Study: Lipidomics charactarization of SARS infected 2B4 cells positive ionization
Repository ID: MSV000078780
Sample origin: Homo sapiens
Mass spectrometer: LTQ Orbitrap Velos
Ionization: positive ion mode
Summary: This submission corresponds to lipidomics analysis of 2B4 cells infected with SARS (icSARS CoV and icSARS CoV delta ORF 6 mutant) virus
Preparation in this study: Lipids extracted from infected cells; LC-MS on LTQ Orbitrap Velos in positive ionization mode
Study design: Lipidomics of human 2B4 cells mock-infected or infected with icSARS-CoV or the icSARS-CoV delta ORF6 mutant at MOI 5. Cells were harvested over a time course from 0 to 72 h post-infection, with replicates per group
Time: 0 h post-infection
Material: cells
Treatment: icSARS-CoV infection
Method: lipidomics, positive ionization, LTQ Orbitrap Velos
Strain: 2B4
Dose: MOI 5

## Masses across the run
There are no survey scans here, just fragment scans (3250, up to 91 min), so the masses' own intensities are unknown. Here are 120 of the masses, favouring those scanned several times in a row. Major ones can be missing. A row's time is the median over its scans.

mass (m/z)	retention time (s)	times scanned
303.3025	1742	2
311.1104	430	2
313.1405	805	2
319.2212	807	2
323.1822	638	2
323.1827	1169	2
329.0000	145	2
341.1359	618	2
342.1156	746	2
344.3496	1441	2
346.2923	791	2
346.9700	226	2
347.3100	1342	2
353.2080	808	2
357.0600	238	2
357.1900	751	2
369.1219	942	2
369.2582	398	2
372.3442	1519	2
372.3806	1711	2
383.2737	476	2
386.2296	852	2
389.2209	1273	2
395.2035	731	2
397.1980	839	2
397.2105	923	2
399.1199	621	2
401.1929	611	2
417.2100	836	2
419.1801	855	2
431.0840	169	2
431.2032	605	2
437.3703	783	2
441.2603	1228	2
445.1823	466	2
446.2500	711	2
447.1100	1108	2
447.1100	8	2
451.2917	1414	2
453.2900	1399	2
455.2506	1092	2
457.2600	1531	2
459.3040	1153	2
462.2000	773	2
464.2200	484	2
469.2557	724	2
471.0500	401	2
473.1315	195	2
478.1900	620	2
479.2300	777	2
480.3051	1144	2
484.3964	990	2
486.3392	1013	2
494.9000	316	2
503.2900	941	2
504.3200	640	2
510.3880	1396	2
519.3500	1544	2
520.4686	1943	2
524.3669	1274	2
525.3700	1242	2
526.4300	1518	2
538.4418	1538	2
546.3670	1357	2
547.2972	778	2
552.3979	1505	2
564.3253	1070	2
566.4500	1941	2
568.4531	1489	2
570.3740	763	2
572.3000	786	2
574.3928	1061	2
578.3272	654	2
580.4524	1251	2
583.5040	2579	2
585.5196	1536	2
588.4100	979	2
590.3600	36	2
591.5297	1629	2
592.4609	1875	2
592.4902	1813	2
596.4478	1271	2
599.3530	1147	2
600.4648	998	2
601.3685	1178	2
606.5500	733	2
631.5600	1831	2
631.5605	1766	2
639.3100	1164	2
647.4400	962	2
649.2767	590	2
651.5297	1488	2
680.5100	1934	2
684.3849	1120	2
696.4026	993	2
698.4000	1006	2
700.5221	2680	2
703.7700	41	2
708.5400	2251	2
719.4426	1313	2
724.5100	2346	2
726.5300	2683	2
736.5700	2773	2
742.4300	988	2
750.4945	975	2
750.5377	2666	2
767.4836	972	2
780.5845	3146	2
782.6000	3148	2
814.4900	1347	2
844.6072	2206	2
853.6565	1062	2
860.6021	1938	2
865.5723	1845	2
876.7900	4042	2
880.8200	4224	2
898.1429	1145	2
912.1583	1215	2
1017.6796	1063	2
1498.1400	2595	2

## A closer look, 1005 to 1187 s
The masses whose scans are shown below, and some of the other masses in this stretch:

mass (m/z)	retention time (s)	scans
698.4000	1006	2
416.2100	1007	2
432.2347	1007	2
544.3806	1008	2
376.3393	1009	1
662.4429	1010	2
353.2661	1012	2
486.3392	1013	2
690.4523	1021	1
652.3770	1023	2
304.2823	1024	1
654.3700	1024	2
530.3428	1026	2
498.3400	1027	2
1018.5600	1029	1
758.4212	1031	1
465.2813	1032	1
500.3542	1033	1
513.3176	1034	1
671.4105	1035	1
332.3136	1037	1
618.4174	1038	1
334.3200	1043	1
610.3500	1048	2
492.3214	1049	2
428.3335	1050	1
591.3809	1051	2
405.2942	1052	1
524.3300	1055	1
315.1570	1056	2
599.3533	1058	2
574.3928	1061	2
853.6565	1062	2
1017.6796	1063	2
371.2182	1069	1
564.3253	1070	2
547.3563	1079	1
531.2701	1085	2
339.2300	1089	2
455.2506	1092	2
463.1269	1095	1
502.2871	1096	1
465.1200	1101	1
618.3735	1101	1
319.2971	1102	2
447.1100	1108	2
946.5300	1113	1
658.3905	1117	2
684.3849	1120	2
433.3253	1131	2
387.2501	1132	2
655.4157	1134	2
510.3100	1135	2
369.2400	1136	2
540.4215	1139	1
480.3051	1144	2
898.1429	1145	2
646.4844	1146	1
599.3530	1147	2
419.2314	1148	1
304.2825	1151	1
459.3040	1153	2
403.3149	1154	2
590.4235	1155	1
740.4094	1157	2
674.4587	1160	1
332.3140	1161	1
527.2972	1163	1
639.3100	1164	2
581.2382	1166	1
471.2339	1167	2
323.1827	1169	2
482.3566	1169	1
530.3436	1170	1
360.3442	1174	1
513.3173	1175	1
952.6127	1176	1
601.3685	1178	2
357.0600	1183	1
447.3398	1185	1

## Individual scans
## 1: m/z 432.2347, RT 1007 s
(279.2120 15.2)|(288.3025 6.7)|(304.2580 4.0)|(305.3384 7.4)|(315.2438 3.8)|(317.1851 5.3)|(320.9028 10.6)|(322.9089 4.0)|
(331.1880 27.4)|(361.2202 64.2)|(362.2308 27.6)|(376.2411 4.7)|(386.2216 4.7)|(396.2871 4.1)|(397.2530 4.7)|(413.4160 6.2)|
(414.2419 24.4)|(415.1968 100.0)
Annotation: Ion formula probably C24H34NO6+. A better scan would help confirm this.

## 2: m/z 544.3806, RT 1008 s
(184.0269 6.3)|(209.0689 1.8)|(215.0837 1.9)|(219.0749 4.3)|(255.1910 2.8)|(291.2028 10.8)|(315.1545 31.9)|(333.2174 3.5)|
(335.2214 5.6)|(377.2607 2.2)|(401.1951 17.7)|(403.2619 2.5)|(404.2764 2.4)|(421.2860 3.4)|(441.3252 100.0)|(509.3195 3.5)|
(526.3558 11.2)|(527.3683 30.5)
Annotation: Ion formula probably C29H54NO8+. A better scan would help confirm this.

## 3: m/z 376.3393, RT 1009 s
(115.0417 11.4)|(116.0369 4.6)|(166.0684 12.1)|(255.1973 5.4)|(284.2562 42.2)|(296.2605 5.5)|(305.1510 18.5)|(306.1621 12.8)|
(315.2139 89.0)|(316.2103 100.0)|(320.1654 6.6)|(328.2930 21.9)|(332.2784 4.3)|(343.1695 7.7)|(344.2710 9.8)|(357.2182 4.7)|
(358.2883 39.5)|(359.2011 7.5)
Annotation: Ion formula C21H46NO4+; adduct and structure open. A better scan would help confirm this.

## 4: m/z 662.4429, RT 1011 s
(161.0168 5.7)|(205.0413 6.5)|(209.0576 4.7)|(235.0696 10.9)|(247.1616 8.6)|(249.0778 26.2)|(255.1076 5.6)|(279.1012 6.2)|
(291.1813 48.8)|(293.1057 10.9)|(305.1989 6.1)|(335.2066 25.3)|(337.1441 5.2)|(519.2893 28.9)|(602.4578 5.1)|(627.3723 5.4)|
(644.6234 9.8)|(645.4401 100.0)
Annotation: Ion formula C34H64NO11+; adduct and structure open. Confidence 0.97. Likely class: Phenol ethers. A better scan would help confirm this.

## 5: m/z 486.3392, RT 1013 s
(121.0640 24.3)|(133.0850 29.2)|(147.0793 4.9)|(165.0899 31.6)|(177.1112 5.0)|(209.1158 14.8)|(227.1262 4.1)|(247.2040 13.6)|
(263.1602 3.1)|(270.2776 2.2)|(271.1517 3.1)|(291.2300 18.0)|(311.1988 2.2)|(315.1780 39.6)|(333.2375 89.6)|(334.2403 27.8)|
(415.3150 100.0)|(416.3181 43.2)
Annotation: Ion C26H48NO7+, likely [M+NH4]+ of C26H44O7; structure open.

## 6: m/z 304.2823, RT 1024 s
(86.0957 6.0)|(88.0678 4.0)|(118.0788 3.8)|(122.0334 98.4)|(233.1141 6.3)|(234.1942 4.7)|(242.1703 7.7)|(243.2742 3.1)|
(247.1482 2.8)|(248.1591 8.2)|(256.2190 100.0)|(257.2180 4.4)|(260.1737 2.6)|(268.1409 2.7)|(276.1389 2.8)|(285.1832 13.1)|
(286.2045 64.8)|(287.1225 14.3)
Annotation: Ion formula C17H38NO3+; adduct and structure open. A better scan would help confirm this. Some main peaks are unassigned, so the spectrum may be mixed.

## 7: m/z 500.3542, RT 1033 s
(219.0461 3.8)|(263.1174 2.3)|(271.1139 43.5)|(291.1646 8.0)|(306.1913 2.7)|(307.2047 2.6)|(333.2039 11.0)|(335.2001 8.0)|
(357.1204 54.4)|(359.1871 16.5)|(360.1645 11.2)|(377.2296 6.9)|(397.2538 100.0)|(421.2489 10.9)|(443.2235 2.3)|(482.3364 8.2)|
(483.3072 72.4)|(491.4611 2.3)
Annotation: Ion formula probably C27H50NO7+. A better scan would help confirm this. Some main peaks are unassigned, so the spectrum may be mixed.

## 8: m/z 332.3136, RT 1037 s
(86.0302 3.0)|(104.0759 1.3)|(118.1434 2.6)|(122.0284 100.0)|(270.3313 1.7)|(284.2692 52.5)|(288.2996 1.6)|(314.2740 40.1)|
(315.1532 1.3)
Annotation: Ion formula probably C19H42NO3+. A better scan would help confirm this.

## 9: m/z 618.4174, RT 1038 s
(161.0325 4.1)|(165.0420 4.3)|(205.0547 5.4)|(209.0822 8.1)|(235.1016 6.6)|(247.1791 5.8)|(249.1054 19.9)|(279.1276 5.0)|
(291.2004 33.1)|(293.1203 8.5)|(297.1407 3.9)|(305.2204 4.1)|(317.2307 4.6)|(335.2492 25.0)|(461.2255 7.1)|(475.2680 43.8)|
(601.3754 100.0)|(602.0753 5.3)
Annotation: Ion formula C32H60NO10+; adduct and structure open. A better scan would help confirm this. Some main peaks are unassigned, so the spectrum may be mixed.

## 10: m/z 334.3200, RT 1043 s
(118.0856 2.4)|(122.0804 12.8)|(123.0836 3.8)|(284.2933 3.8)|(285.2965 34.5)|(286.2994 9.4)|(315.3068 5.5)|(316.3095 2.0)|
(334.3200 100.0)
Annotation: Fragments with one fitting formula: 122.0804 C4H12NO3+, 118.0856 C5H12NO2+.

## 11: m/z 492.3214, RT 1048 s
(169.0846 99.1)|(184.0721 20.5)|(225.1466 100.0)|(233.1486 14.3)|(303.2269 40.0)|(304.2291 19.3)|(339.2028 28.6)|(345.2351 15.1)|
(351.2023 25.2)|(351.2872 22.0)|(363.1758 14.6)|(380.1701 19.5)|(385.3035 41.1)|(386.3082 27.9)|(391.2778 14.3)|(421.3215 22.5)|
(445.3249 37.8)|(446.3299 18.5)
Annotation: Ion formula probably C28H47NO4P+. A better scan would help confirm this.

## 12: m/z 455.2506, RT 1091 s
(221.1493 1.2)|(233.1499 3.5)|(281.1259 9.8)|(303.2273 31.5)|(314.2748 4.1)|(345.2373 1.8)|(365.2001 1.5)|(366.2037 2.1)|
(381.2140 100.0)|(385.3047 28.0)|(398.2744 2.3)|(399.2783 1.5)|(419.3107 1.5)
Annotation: Tentative formulas, best first: C26H35N2O5+ 0.40.

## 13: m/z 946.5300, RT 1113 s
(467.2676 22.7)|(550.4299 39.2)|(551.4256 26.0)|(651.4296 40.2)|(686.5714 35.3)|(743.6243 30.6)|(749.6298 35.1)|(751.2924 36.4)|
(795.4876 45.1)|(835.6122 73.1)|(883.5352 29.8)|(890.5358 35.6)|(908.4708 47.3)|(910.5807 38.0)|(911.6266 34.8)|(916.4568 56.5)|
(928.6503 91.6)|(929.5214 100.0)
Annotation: Ion formula probably C47H80NO18+. A better scan would help confirm this.

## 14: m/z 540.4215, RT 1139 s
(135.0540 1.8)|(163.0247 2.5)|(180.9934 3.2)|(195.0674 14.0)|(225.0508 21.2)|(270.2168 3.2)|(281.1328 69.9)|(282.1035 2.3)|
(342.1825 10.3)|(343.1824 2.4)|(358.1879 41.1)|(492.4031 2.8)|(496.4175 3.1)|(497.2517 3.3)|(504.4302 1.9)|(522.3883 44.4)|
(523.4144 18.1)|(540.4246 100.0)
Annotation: Ion formula probably C31H58NO6+.

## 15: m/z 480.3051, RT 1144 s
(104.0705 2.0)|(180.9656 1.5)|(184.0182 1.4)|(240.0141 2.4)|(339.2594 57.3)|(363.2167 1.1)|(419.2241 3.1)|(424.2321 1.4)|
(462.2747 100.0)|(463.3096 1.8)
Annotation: Ion formula C23H47NO7P+; adduct and structure open. A better scan would help confirm this.

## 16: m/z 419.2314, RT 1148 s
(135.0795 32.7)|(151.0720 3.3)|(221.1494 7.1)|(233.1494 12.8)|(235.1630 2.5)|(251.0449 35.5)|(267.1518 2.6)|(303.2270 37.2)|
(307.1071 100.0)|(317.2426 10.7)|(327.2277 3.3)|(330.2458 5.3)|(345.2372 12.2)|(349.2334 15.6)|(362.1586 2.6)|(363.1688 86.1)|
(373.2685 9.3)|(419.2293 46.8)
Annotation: Precursor loses C4H8 to 363.1688. Ion C24H36O4P+, likely [M+H]+ of C24H35O4P; structure open. Confidence 0.77.

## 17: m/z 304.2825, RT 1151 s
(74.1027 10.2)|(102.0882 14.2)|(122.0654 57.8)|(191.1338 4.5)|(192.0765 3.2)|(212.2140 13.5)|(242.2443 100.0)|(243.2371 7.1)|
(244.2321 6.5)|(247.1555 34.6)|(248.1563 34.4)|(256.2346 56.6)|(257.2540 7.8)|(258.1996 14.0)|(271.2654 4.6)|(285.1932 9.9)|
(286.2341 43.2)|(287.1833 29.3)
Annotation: Ion formula probably C17H38NO3+. A better scan would help confirm this. Some main peaks are unassigned, so the spectrum may be mixed.

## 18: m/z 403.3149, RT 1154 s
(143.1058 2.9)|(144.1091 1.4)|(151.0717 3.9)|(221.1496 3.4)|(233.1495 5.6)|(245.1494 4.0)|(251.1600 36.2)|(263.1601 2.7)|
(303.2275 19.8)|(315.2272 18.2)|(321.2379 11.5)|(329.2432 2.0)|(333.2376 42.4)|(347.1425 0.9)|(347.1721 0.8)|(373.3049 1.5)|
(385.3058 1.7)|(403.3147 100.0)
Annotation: Fragments with one fitting formula: 143.1058 C8H15O2+.

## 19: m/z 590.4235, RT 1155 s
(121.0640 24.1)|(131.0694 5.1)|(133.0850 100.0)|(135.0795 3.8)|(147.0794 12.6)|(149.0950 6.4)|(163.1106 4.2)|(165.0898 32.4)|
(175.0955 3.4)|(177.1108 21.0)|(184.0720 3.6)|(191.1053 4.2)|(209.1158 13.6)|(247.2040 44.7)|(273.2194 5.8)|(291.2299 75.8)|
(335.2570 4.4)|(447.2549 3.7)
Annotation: [M+NH4]+ of C31H56O9; a weak lead is CCCCCCCCCc1ccc(OCCOCCOCCOCCOCCOCCOCCOCCO)cc1 or something close to it. Confidence 0.52.
Possible structures for C31H56O9 [M+NH4]+ (probability): CCCCCCCCCc1ccc(OCCOCCOCCOCCOCCOCCOCCOCCO)cc1: 17%; CCCCCCC(C)(C)c1ccc(OCCOCCOCCOCCOCCOCCOCCOCCO)cc1: 6%; CCC(C)CCC(CC)c1ccc(OCCOCCOCCOCCOCCOCCOCCOCCO)cc1: 4%; CCCCC(CCCC)c1ccc(OCCOCCOCCOCCOCCOCCOCCOCCO)cc1: 4%; CCCCCC(C)(CC)c1ccc(OCCOCCOCCOCCOCCOCCOCCOCCO)cc1: 3%; other: 66%

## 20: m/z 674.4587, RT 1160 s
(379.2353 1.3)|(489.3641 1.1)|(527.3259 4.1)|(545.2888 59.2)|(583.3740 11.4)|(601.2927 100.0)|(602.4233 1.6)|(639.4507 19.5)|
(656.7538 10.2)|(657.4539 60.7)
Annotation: Ion formula probably C39H64NO8+. A better scan would help confirm this. Some main peaks are unassigned, so the spectrum may be mixed.

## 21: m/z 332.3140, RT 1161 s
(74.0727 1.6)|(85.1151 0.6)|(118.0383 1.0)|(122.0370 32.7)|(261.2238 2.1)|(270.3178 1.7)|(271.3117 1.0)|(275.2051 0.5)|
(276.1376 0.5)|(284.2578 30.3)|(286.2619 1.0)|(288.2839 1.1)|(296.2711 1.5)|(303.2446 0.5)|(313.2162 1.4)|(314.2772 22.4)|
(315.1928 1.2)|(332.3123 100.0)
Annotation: Ion formula probably C19H42NO3+. A better scan would help confirm this.

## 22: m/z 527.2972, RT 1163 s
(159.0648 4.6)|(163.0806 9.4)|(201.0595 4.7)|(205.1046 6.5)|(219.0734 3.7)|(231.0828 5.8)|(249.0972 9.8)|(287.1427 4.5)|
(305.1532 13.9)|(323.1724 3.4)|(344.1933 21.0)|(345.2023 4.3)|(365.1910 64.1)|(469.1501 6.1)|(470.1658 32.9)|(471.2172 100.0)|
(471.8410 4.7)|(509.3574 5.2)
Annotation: Ion formula probably C31H43O7+. A better scan would help confirm this. Some main peaks are unassigned, so the spectrum may be mixed.

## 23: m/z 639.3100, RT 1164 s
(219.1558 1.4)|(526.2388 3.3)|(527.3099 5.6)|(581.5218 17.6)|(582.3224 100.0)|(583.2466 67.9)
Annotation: Precursor loses C4H8 to 583.2466. Tentative formulas, best first: C29H52O13P+ 0.15.

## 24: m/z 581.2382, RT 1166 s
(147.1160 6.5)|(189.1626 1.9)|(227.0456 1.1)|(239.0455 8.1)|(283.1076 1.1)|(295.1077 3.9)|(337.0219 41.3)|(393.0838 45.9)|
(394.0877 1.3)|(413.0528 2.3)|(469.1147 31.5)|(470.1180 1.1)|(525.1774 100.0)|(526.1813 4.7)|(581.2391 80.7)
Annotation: Precursor loses C4H8 to 525.1774. Fragments with one fitting formula: 147.1160 C11H15+. Tentative formulas, best first: C23H42NaO15+ 0.18.

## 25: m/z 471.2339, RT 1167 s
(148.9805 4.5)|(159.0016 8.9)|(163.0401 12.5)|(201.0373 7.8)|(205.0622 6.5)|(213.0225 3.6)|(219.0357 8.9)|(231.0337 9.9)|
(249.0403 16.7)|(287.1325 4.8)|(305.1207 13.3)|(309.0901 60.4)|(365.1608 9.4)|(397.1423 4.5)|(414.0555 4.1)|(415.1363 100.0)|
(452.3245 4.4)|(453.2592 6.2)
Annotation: Ion formula C27H35O7+; adduct and structure open. A better scan would help confirm this. Some main peaks are unassigned, so the spectrum may be mixed.

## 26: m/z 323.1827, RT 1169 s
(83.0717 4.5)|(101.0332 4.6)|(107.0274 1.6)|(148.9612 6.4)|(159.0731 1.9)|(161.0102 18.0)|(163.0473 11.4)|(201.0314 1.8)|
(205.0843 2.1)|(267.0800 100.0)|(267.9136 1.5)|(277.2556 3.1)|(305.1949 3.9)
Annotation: Ion formula probably C18H27O5+. A better scan would help confirm this. Some main peaks are unassigned, so the spectrum may be mixed.

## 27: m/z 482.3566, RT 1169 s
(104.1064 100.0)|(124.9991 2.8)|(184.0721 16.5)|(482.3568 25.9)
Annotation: Likely the lipid LPC O-16:0 (C24H52NO6P, [M+H]+). Confidence 0.84.

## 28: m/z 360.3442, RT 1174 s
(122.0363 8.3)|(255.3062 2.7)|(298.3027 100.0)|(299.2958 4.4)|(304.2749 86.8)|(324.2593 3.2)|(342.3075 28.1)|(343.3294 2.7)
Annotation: Ion formula probably C21H46NO3+. A better scan would help confirm this.

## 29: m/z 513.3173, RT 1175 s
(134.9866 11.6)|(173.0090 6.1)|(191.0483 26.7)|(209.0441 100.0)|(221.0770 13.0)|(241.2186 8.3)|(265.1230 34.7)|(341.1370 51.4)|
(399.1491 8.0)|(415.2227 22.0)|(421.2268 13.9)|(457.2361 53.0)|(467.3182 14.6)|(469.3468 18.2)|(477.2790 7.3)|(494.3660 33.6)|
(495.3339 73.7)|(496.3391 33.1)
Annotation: Ion formula probably C31H45O6+.

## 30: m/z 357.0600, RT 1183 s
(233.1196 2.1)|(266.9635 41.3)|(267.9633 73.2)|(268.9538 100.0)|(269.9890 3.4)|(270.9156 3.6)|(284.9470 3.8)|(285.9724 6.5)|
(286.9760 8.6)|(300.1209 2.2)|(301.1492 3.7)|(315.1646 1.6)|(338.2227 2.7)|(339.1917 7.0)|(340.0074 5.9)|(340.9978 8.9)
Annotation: Reads as inorganic or metal-containing ion. A better scan would help confirm this. Confidence 0.78.

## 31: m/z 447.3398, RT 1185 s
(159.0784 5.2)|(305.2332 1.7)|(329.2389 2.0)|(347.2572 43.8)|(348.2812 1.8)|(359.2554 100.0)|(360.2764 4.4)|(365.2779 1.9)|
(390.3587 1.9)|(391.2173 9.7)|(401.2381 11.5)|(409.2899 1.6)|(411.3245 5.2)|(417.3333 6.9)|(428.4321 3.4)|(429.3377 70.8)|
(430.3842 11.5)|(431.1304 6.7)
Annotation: Ion formula probably C26H48NaO4+. A better scan would help confirm this.

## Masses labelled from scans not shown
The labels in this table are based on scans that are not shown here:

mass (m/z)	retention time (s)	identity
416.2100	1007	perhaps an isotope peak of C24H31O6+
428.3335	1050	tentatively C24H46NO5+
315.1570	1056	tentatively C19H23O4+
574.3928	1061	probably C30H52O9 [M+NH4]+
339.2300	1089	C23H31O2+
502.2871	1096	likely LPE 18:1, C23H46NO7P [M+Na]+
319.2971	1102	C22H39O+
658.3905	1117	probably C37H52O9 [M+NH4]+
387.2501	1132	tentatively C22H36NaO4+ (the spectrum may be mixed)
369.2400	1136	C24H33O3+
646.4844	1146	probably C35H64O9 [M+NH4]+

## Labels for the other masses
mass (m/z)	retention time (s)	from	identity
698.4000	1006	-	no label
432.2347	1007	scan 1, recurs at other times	tentatively C24H34NO6+ (perhaps background, or a peak's tail)
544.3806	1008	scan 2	tentatively C29H54NO8+
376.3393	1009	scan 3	probably C21H46NO4+
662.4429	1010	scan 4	probably C34H64NO11+
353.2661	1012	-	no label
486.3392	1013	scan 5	probably C26H44O7 [M+NH4]+
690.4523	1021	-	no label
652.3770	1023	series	probably an ethoxylated polymer, one of a series with steps of C2H4O
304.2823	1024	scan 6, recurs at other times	probably C17H38NO3+ (the spectrum may be mixed) (perhaps background, or a peak's tail)
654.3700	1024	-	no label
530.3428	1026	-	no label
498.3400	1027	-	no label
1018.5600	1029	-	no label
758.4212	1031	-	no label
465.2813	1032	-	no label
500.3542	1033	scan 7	tentatively C27H50NO7+ (the spectrum may be mixed)
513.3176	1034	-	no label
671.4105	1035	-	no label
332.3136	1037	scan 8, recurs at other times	tentatively C19H42NO3+ (perhaps background, or a peak's tail)
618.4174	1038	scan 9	probably C32H60NO10+ (the spectrum may be mixed)
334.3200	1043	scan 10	no label
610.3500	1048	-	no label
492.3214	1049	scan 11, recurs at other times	tentatively C28H47NO4P+ (perhaps background, or a peak's tail)
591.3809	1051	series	probably an ethoxylated polymer, one of a series with steps of C2H4O
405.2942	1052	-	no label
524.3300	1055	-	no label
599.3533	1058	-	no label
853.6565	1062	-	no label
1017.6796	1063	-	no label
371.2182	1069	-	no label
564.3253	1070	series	probably an ethoxylated polymer, one of a series with steps of C2H4O
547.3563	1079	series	probably an ethoxylated polymer, one of a series with steps of C2H4O
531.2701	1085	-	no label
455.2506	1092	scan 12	no label
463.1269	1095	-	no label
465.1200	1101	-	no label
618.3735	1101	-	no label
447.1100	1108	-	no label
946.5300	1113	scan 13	tentatively C47H80NO18+
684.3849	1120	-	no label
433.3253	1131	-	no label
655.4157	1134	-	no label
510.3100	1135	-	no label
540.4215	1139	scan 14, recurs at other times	tentatively C31H58NO6+ (perhaps background, or a peak's tail)
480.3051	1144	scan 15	probably C23H47NO7P+
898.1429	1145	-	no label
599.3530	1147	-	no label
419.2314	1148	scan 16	probably C24H35O4P [M+H]+
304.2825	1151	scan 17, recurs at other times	tentatively C17H38NO3+ (the spectrum may be mixed) (perhaps background, or a peak's tail)
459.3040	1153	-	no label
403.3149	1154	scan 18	no label
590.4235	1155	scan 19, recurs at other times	tentatively CCCCCCCCCc1ccc(OCCOCCOCCOCCOCCOCCOCCOCCO)cc1 or an isomer, C31H56O9 [M+NH4]+, usually a lab contaminant (perhaps background, or a peak's tail)
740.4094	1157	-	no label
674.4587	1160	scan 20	tentatively C39H64NO8+ (the spectrum may be mixed)
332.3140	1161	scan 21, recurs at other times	tentatively C19H42NO3+ (perhaps background, or a peak's tail)
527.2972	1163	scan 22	tentatively C31H43O7+ (the spectrum may be mixed)
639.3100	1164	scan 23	no label
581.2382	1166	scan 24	no label
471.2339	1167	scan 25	probably C27H35O7+ (the spectrum may be mixed)
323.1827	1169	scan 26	tentatively C18H27O5+ (the spectrum may be mixed)
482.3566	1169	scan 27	likely LPC O-16:0, C24H52NO6P [M+H]+
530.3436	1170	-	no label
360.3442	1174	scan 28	tentatively C21H46NO3+
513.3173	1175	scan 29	tentatively C31H45O6+
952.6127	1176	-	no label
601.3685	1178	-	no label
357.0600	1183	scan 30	probably an inorganic or metal-containing ion
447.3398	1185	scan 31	tentatively C26H48NaO4+